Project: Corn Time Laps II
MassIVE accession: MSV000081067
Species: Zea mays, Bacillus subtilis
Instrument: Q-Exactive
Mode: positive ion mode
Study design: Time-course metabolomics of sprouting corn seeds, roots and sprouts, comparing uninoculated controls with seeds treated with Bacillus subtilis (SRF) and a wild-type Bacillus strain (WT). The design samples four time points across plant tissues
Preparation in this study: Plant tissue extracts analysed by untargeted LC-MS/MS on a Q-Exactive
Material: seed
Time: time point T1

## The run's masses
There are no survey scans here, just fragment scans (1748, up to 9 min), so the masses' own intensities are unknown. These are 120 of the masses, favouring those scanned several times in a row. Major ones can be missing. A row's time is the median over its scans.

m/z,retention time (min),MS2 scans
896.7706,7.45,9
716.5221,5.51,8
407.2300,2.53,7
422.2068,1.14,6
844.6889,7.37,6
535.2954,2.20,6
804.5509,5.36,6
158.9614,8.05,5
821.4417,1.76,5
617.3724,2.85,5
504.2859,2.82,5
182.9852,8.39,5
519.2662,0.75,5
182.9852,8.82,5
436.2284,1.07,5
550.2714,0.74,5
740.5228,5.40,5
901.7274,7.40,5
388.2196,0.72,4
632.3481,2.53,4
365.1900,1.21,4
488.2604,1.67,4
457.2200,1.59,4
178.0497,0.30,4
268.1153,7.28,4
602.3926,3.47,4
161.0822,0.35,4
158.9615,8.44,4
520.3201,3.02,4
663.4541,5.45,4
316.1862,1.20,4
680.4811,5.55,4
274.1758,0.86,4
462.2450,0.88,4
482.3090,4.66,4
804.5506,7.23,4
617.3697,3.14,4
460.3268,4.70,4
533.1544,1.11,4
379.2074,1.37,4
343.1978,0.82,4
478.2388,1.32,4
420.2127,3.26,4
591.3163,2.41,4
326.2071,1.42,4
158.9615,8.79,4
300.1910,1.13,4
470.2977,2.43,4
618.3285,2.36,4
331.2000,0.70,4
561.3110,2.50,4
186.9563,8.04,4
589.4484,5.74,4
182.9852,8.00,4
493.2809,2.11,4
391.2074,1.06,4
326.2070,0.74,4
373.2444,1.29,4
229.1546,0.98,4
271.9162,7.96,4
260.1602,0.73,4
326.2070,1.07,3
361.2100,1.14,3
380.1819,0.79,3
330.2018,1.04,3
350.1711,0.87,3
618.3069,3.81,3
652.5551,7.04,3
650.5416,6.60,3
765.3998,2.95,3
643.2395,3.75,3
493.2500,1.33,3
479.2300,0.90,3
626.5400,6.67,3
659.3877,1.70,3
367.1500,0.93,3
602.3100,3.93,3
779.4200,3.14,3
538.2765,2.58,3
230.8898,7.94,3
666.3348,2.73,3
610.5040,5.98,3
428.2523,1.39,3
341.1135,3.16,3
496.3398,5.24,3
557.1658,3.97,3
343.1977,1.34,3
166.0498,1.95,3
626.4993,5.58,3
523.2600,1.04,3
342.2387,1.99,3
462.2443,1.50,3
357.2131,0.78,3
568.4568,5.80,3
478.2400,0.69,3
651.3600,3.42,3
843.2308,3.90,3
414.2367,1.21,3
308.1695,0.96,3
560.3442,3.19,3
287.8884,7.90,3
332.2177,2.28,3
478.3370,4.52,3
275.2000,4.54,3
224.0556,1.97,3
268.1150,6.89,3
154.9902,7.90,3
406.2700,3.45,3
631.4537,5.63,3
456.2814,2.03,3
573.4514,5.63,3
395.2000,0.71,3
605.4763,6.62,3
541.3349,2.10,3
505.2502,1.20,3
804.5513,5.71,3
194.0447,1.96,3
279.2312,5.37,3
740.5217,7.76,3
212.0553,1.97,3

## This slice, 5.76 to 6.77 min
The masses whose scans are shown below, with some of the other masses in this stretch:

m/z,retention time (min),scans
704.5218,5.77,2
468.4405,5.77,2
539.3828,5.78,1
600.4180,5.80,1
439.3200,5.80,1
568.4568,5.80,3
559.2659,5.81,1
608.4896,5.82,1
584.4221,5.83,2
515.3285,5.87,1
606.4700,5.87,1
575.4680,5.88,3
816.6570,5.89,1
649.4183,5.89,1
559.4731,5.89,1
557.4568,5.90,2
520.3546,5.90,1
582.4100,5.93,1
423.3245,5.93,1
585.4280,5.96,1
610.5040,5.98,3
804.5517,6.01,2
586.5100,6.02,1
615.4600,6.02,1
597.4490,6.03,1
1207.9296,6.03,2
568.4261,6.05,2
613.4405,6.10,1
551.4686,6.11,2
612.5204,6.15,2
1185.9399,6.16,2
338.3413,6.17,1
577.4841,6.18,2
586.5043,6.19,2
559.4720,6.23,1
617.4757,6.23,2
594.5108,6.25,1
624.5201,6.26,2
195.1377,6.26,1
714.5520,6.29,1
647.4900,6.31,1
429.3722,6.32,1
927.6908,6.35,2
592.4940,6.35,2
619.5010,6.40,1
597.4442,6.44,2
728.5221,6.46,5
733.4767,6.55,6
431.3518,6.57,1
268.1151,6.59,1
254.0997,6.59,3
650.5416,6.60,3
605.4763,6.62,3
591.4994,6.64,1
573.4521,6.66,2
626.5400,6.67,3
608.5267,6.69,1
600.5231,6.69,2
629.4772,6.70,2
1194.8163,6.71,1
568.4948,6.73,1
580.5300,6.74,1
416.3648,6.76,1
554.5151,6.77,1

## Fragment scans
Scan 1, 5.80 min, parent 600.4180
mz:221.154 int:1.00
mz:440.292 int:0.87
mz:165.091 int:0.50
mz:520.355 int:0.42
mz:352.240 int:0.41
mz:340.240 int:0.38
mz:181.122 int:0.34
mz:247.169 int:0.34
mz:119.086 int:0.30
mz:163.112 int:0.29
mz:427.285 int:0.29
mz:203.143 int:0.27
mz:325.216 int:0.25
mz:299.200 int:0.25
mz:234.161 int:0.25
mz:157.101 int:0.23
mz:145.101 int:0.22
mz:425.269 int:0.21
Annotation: By mass alone: 157.101 C12H13+, 145.101 C11H13+, 119.086 C9H11+. Formula candidates: C36H59NO4P+, score 0.13. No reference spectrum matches.

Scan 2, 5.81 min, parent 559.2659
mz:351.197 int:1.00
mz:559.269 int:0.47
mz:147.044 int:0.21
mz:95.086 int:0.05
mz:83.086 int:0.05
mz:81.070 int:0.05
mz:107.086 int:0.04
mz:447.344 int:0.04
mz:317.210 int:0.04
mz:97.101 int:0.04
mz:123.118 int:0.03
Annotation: By mass alone: 95.086 C7H11+, 83.086 C6H11+. Formula candidates: C32H40NaO7+, score 0.30. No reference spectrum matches.

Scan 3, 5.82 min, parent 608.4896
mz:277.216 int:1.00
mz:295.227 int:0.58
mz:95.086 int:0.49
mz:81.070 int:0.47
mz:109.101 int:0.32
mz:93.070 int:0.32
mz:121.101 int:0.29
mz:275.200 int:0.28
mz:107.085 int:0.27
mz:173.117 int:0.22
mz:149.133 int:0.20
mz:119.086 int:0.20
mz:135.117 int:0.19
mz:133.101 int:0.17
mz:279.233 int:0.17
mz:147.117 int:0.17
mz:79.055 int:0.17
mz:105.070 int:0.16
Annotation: Tentative composition C36H66NO6+.
Assigned peaks: m/z 79.055 C6H7+ | m/z 81.070 C6H9+ | m/z 93.070 C7H9+ | m/z 95.086 C7H11+ | m/z 105.070 C8H9+ | m/z 107.085 C8H11+ | m/z 109.101 C8H13+ | m/z 119.086 C9H11+ | m/z 121.101 C9H13+ | m/z 133.101 C10H13+ | m/z 135.117 C10H15+ | m/z 147.117 C11H15+ | m/z 149.133 C11H17+ | m/z 173.117 C9H17O3+ | m/z 275.200 C18H27O2+ | m/z 277.216 C18H29O2+ | m/z 279.233 C18H31O2+ | m/z 295.227 C18H31O3+

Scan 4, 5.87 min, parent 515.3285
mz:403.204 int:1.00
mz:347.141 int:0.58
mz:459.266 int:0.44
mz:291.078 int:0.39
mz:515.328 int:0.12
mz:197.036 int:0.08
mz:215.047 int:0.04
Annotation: Ion C31H48O4P+, likely [M+H]+ of C31H47O4P; structure open.
Assigned peaks: m/z 197.036 C9H10O3P+ | m/z 215.047 C9H12O4P+ | m/z 291.078 C15H16O4P+ | m/z 347.141 C19H24O4P+ | m/z 403.204 C23H32O4P+ | m/z 459.266 C27H40O4P+ (C4H8 lost) | m/z 515.328 C31H48O4P+ precursor

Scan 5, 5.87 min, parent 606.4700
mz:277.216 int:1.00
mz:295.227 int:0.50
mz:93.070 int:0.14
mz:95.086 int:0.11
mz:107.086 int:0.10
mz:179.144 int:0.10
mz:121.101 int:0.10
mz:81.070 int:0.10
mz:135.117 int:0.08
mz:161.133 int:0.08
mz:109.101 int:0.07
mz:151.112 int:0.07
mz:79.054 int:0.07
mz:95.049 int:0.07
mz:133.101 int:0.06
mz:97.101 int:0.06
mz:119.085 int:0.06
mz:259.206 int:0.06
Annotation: Tentatively the lipid FA 18:3;O (C18H30O3, [2M+NH4]+). This ion alone may not settle the call.
Assigned peaks: m/z 79.054 C6H7+ | m/z 81.070 C6H9+ | m/z 93.070 C7H9+ | m/z 95.049 C6H7O+ | m/z 95.086 C7H11+ | m/z 97.101 C7H13+ | m/z 107.086 C8H11+ | m/z 109.101 C8H13+ | m/z 119.085 C9H11+ | m/z 121.101 C9H13+ | m/z 133.101 C10H13+ | m/z 135.117 C10H15+ | m/z 151.112 C10H15O+ | m/z 161.133 C12H17+ | m/z 179.144 C12H19O+ | m/z 259.206 C18H27O+ | m/z 277.216 C18H29O2+ | m/z 295.227 C18H31O3+

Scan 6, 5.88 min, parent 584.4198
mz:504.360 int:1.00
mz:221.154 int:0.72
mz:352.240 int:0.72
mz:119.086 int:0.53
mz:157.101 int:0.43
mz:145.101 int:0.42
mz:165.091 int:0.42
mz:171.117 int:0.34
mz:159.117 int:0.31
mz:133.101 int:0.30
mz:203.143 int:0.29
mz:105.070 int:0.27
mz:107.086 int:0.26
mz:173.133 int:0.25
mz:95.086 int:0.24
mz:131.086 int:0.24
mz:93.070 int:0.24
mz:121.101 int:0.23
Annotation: By mass alone: 173.133 C13H17+, 171.117 C13H15+, 159.117 C12H15+, 157.101 C12H13+, 145.101 C11H13+, 133.101 C10H13+, 131.086 C10H11+, 121.101 C9H13+, 119.086 C9H11+, 107.086 C8H11+, 105.070 C8H9+, 95.086 C7H11+, 93.070 C7H9+. No formula scored well. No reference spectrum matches.

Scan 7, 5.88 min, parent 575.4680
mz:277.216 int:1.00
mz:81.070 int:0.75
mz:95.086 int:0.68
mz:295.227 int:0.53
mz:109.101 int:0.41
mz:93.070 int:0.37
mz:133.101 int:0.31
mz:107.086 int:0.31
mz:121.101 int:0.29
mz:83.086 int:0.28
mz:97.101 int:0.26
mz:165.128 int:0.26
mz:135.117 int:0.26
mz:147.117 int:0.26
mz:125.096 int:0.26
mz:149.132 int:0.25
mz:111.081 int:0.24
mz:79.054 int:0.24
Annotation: Tentative composition C36H63O5+.
Assigned peaks: m/z 79.054 C6H7+ | m/z 81.070 C6H9+ | m/z 83.086 C6H11+ | m/z 93.070 C7H9+ | m/z 95.086 C7H11+ | m/z 97.101 C7H13+ | m/z 107.086 C8H11+ | m/z 109.101 C8H13+ | m/z 111.081 C7H11O+ | m/z 121.101 C9H13+ | m/z 125.096 C8H13O+ | m/z 133.101 C10H13+ | m/z 135.117 C10H15+ | m/z 147.117 C11H15+ | m/z 149.132 C11H17+ | m/z 165.128 C11H17O+ | m/z 277.216 C18H29O2+ | m/z 295.227 C18H31O3+

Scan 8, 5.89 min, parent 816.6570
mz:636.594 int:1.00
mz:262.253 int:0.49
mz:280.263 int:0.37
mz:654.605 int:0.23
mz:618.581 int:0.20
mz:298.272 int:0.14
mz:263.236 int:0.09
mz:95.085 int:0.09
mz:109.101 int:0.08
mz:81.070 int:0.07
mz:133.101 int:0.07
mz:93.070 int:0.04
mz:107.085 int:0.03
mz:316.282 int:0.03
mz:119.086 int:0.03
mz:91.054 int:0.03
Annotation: Tentatively the lipid HexCer 40:1;O4 (C46H89NO10, [M+H]+).
Assigned peaks: m/z 81.070 C6H9+ | m/z 95.085 C7H11+ | m/z 109.101 C8H13+ | m/z 133.101 C10H13+ | m/z 262.253 C18H32N+ | m/z 263.236 C18H31O+ | m/z 280.263 C18H34NO+ | m/z 298.272 C18H36NO2+ | m/z 618.581 C40H76NO3+ | m/z 636.594 C40H78NO4+ | m/z 654.605 C40H80NO5+

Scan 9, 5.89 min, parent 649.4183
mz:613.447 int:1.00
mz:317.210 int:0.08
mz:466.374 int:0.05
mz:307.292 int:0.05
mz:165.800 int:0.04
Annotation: Tentative composition C35H60NaO9+. The selected precursor is its M+2 isotope peak.

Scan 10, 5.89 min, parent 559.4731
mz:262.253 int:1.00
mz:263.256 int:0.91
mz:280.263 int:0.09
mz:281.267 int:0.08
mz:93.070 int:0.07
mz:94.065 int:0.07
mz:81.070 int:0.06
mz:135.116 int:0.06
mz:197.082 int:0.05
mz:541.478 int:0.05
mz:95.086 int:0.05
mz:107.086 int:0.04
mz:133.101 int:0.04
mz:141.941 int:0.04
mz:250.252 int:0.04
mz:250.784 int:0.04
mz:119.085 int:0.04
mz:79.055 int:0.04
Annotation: By mass alone: 135.116 C10H15+, 94.065 C6H8N+, 93.070 C7H9+, 81.070 C6H9+. No formula scored well. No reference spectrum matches.

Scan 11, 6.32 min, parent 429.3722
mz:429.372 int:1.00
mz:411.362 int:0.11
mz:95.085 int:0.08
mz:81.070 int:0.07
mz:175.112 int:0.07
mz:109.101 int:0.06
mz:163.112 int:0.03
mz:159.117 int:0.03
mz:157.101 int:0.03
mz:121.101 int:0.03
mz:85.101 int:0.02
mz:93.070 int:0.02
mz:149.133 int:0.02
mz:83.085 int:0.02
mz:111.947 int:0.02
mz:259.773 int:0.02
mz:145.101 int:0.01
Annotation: Ion formula C29H49O2+; adduct and structure open. Class: Prenol lipids. This scan alone may not settle the call.
Assigned peaks: m/z 81.070 C6H9+ | m/z 83.085 C6H11+ | m/z 85.101 C6H13+ | m/z 93.070 C7H9+ | m/z 95.085 C7H11+ | m/z 109.101 C8H13+ | m/z 121.101 C9H13+ | m/z 145.101 C11H13+ | m/z 149.133 C11H17+ | m/z 157.101 C12H13+ | m/z 159.117 C12H15+ | m/z 163.112 C11H15O+ | m/z 175.112 C12H15O+ | m/z 411.362 C29H47O+ (H2O lost) | m/z 429.372 C29H49O2+ precursor

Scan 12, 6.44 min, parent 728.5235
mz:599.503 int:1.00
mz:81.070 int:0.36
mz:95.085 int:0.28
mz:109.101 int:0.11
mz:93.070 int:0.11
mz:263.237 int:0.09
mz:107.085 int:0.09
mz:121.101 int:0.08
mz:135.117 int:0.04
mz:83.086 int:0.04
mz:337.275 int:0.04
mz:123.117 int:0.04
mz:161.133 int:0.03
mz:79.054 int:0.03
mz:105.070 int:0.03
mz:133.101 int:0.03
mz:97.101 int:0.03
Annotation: Likely CCCCCC=CCC=CCCCCCCCC(=O)OCC(COP(=O)(O)OC)OC(=O)CCCCCCCC=CCC=CCCCCC or a close isomer (C40H71O8P, [M+NH4]+). Class: Glycerophospholipids.
Assigned peaks: m/z 81.070 C6H9+ | m/z 83.086 C6H11+ | m/z 93.070 C7H9+ | m/z 95.085 C7H11+ | m/z 107.085 C8H11+ | m/z 109.101 C8H13+ | m/z 121.101 C9H13+ | m/z 135.117 C10H15+ | m/z 263.237 C18H31O+ | m/z 337.275 C21H37O3+ | m/z 599.503 C39H67O4+

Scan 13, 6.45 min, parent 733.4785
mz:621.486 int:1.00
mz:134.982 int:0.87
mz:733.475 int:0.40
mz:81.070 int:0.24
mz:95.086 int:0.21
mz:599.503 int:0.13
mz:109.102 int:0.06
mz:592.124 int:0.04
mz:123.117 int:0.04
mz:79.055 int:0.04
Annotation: Tentative composition C40H71NaO8P+. Class: Glycerophospholipids.
Assigned peaks: m/z 81.070 C6H9+ | m/z 95.086 C7H11+ | m/z 109.102 C8H13+ | m/z 134.982 CH5NaO4P+ | m/z 733.475 C40H71NaO8P+ precursor

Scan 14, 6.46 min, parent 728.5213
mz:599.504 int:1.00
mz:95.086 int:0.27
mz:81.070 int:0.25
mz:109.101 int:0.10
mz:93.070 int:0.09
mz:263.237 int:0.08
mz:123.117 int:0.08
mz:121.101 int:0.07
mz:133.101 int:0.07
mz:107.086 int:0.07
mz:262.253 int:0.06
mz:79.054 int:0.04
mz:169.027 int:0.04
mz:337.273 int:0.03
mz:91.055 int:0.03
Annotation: Likely CCCCCC=CCC=CCCCCCCCC(=O)OCC(COP(=O)(O)OC)OC(=O)CCCCCCCC=CCC=CCCCCC or a close isomer (C40H71O8P, [M+NH4]+). Class: Glycerophospholipids.
Assigned peaks: m/z 79.054 C6H7+ | m/z 81.070 C6H9+ | m/z 93.070 C7H9+ | m/z 95.086 C7H11+ | m/z 107.086 C8H11+ | m/z 109.101 C8H13+ | m/z 121.101 C9H13+ | m/z 123.117 C9H15+ | m/z 133.101 C10H13+ | m/z 169.027 C4H10O5P+ | m/z 262.253 C18H32N+ | m/z 263.237 C18H31O+ | m/z 599.504 C39H67O4+

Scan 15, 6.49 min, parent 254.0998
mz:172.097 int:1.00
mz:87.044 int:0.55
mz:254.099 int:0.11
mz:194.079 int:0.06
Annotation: [M+Na]+ of C10H17NO5; best candidate, uncertain: 2-[acetyl(2-acetyloxyethyl)amino]ethyl acetate, CC(=O)OCCN(CCOC(C)=O)C(C)=O. Class: Carboxylic acids and derivatives.
Assigned peaks: m/z 87.044 C4H7O2+ | m/z 172.097 C8H14NO3+ (C2H3NaO2 lost) | m/z 194.079 C8H13NNaO3+ (C2H4O2 lost) | m/z 254.099 C10H17NNaO5+ precursor
Possible structures for C10H17NO5 [M+Na]+ (probability): 2-[acetyl(2-acetyloxyethyl)amino]ethyl acetate, CC(=O)OCCN(CCOC(C)=O)C(C)=O, p=0.65 | other, p=0.35

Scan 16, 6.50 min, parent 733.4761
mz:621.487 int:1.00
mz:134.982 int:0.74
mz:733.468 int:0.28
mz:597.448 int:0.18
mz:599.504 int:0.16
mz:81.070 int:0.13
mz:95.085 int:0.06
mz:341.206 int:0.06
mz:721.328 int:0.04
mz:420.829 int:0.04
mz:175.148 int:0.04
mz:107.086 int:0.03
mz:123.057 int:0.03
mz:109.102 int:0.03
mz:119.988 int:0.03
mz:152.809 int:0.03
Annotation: Tentative composition C40H71NaO8P+.
Assigned peaks: m/z 81.070 C6H9+ | m/z 95.085 C7H11+ | m/z 134.982 CH5NaO4P+

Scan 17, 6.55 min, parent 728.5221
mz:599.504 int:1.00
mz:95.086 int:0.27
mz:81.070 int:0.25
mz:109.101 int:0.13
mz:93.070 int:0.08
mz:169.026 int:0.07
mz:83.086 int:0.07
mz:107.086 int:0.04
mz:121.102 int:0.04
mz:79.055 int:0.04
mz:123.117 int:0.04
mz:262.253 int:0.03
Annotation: Likely CCCCCC=CCC=CCCCCCCCC(=O)OCC(COP(=O)(O)OC)OC(=O)CCCCCCCC=CCC=CCCCCC or a close isomer (C40H71O8P, [M+NH4]+). Class: Glycerophospholipids.
Assigned peaks: m/z 81.070 C6H9+ | m/z 83.086 C6H11+ | m/z 93.070 C7H9+ | m/z 95.086 C7H11+ | m/z 109.101 C8H13+ | m/z 169.026 C4H10O5P+ | m/z 599.504 C39H67O4+

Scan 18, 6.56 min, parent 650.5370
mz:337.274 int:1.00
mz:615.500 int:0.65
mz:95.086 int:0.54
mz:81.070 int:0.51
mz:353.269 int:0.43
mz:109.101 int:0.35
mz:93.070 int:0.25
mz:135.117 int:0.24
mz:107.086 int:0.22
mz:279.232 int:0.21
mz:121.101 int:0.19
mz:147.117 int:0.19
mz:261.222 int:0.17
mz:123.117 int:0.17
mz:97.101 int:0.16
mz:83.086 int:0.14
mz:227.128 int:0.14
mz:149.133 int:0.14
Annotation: Ion C39H72NO6+, likely [M+NH4]+ of C39H68O6; structure open. Class: Glycerolipids. This scan alone may not settle the call.
Assigned peaks: m/z 81.070 C6H9+ | m/z 83.086 C6H11+ | m/z 93.070 C7H9+ | m/z 95.086 C7H11+ | m/z 97.101 C7H13+ | m/z 107.086 C8H11+ | m/z 109.101 C8H13+ | m/z 121.101 C9H13+ | m/z 123.117 C9H15+ | m/z 135.117 C10H15+ | m/z 147.117 C11H15+ | m/z 149.133 C11H17+ | m/z 227.128 C12H19O4+ | m/z 261.222 C18H29O+ | m/z 279.232 C18H31O2+ | m/z 337.274 C21H37O3+ | m/z 353.269 C21H37O4+ | m/z 615.500 C39H67O5+ (H2O + NH3 lost)

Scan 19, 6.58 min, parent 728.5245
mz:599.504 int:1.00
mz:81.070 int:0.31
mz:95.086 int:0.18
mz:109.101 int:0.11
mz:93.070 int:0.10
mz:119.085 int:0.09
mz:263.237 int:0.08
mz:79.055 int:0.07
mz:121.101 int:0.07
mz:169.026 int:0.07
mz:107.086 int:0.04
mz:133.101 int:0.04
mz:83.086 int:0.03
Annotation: Likely CCCCCC=CCC=CCCCCCCCC(=O)OCC(COP(=O)(O)OC)OC(=O)CCCCCCCC=CCC=CCCCCC or a close isomer (C40H71O8P, [M+NH4]+). Class: Glycerophospholipids.
Assigned peaks: m/z 79.055 C6H7+ | m/z 81.070 C6H9+ | m/z 93.070 C7H9+ | m/z 95.086 C7H11+ | m/z 107.086 C8H11+ | m/z 109.101 C8H13+ | m/z 119.085 C9H11+ | m/z 121.101 C9H13+ | m/z 133.101 C10H13+ | m/z 169.026 C4H10O5P+ | m/z 263.237 C18H31O+ | m/z 599.504 C39H67O4+

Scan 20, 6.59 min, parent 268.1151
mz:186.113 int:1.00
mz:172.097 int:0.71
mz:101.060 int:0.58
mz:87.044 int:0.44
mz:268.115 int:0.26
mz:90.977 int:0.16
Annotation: Tentative composition C11H19NNaO5+. This ion alone may not settle the call.
Assigned peaks: m/z 87.044 C4H7O2+ | m/z 101.060 C5H9O2+ | m/z 172.097 C8H14NO3+ (C3H5NaO2 lost) | m/z 186.113 C9H16NO3+ (C2H3NaO2 lost) | m/z 268.115 C11H19NNaO5+ precursor

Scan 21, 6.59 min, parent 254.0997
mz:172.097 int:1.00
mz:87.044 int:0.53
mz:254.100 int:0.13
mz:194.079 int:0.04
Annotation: [M+Na]+ of C10H17NO5; best candidate, uncertain: 2-[acetyl(2-acetyloxyethyl)amino]ethyl acetate, CC(=O)OCCN(CCOC(C)=O)C(C)=O. Class: Carboxylic acids and derivatives.
Assigned peaks: m/z 87.044 C4H7O2+ | m/z 172.097 C8H14NO3+ (C2H3NaO2 lost) | m/z 194.079 C8H13NNaO3+ (C2H4O2 lost) | m/z 254.100 C10H17NNaO5+ precursor
Possible structures for C10H17NO5 [M+Na]+ (probability): 2-[acetyl(2-acetyloxyethyl)amino]ethyl acetate, CC(=O)OCCN(CCOC(C)=O)C(C)=O, p=0.65 | other, p=0.35

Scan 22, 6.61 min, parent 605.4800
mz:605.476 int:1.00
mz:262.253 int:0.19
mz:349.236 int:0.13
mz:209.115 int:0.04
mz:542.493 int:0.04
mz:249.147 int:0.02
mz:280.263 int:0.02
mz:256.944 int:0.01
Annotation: Tentative composition C37H65O6+. This scan alone may not settle the call.

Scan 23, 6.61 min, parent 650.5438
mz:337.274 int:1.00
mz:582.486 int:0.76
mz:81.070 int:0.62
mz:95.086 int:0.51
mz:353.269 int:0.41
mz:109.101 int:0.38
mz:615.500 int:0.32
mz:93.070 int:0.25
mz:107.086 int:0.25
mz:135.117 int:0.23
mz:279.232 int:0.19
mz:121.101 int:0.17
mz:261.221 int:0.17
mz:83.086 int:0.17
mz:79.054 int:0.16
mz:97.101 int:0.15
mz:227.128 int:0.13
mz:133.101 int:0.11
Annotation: By mass alone: 135.117 C10H15+, 133.101 C10H13+, 121.101 C9H13+, 109.101 C8H13+, 107.086 C8H11+, 97.101 C7H13+, 95.086 C7H11+, 93.070 C7H9+, 83.086 C6H11+, 81.070 C6H9+, 79.054 C6H7+. No formula scored well. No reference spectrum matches.

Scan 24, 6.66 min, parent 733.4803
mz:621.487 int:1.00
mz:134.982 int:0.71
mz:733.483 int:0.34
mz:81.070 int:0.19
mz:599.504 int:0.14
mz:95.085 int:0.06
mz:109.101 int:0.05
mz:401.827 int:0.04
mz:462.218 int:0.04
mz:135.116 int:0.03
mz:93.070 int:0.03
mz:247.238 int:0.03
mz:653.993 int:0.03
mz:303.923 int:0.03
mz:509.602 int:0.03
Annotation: Tentative composition C40H71NaO8P+.
Assigned peaks: m/z 81.070 C6H9+ | m/z 95.085 C7H11+ | m/z 109.101 C8H13+ | m/z 134.982 CH5NaO4P+ | m/z 733.483 C40H71NaO8P+ precursor

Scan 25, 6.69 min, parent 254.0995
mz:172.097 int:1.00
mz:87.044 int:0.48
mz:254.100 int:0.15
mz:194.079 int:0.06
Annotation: [M+Na]+ of C10H17NO5; best candidate, uncertain: 2-[acetyl(2-acetyloxyethyl)amino]ethyl acetate, CC(=O)OCCN(CCOC(C)=O)C(C)=O. Class: Carboxylic acids and derivatives.
Assigned peaks: m/z 87.044 C4H7O2+ | m/z 172.097 C8H14NO3+ (C2H3NaO2 lost) | m/z 194.079 C8H13NNaO3+ (C2H4O2 lost) | m/z 254.100 C10H17NNaO5+ precursor
Possible structures for C10H17NO5 [M+Na]+ (probability): 2-[acetyl(2-acetyloxyethyl)amino]ethyl acetate, CC(=O)OCCN(CCOC(C)=O)C(C)=O, p=0.65 | other, p=0.35

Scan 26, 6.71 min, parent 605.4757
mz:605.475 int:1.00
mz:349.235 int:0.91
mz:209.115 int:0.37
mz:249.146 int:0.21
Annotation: Tentative composition C35H66NaO6+.
Assigned peaks: m/z 209.115 C10H18NaO3+ | m/z 249.146 C13H22NaO3+ | m/z 349.235 C19H34NaO4+ | m/z 605.475 C35H66NaO6+ precursor

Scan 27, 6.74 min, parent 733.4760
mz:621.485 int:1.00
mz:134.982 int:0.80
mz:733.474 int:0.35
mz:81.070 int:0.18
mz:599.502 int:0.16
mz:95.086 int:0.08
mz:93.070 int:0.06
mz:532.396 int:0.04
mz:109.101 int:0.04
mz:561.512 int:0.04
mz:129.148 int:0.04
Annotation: [M+Na]+ of C40H71O8P; a weak lead is CCCCCC=CCC=CCCCCCCCC(=O)OCC(COP(=O)(O)OC)OC(=O)CCCCCCCC=CCC=CCCCCC or something close to it.
Assigned peaks: m/z 81.070 C6H9+ | m/z 93.070 C7H9+ | m/z 95.086 C7H11+ | m/z 109.101 C8H13+ | m/z 134.982 CH5NaO4P+ | m/z 733.474 C40H71NaO8P+ precursor

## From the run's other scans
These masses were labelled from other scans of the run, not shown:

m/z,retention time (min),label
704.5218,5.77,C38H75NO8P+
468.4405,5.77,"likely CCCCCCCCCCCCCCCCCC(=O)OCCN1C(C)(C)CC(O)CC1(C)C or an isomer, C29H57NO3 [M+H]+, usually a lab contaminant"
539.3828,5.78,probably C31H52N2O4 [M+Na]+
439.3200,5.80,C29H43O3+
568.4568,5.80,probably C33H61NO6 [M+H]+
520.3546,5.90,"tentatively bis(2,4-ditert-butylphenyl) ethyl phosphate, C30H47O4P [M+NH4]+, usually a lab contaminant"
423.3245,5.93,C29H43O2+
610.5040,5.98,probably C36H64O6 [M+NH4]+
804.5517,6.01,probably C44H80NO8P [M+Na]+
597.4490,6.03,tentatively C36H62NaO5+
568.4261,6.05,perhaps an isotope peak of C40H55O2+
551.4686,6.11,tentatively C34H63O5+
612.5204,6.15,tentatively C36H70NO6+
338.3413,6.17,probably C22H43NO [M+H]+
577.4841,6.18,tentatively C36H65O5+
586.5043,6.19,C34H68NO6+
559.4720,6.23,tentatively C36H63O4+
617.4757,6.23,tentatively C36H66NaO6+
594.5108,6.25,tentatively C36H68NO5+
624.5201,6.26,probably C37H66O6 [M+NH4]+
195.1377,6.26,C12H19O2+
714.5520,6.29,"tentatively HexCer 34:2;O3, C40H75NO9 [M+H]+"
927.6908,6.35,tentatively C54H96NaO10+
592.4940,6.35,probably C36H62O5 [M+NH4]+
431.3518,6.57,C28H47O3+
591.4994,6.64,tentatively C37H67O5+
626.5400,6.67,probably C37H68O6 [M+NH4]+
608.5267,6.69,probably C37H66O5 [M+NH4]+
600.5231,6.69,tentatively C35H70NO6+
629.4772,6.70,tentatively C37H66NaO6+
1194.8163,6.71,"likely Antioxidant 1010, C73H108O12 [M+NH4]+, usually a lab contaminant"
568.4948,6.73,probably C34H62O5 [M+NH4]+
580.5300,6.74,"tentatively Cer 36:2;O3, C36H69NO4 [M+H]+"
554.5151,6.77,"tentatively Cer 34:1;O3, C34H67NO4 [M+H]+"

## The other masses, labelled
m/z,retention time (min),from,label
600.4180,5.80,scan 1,not assigned
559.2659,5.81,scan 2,not assigned
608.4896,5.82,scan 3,tentatively C36H66NO6+
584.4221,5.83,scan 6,not assigned
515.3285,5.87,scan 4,probably C31H47O4P [M+H]+
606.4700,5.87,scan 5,"tentatively FA 18:3;O, C18H30O3 [2M+NH4]+"
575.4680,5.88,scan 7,tentatively C36H63O5+
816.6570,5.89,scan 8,"tentatively HexCer 40:1;O4, C46H89NO10 [M+H]+"
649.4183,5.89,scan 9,perhaps an isotope peak of C35H60NaO9+
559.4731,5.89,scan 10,not assigned
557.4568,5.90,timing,probably [M+H-2H2O]+ of the molecule that gives 610.5040 (C36H64O6)
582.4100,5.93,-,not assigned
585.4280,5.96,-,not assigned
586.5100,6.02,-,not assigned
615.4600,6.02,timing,probably [M+Na]+ of the molecule that gives 610.5040 (C36H64O6)
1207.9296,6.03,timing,probably [2M+Na]+ of the molecule that gives 610.5040 (C36H64O6)
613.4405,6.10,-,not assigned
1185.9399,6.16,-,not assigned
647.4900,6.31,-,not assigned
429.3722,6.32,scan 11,probably C29H49O2+
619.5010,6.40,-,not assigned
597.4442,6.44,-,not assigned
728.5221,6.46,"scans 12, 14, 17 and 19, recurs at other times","likely CCCCCC=CCC=CCCCCCCCC(=O)OCC(COP(=O)(O)OC)OC(=O)CCCCCCCC=CCC=CCCCCC or an isomer, C40H71O8P [M+NH4]+ (perhaps background, or a peak's tail)"
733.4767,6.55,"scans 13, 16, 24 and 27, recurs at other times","tentatively CCCCCC=CCC=CCCCCCCCC(=O)OCC(COP(=O)(O)OC)OC(=O)CCCCCCCC=CCC=CCCCCC or an isomer, C40H71O8P [M+Na]+ (perhaps background, or a peak's tail)"
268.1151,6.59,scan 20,tentatively C11H19NNaO5+
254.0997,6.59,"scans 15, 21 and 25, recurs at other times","tentatively 2-[acetyl(2-acetyloxyethyl)amino]ethyl acetate, C10H17NO5 [M+Na]+, usually a lab contaminant (perhaps background, or a peak's tail)"
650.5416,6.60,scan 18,probably C39H68O6 [M+NH4]+
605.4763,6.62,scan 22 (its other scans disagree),tentatively C37H65O6+
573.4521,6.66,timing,probably [M+Na]+ of the molecule that gives 568.4948 (C34H62O5)
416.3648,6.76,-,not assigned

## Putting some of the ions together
- At 5.98 min, 4 masses probably come from one molecule, C36H64O6: 610.5040 [M+NH4]+, 615.4600 [M+Na]+, 557.4568 [M+H-2H2O]+ and 1207.9296 [2M+Na]+.
- At 6.73 min, 2 masses probably come from one molecule, C34H62O5: 568.4948 [M+NH4]+ and 573.4521 [M+Na]+.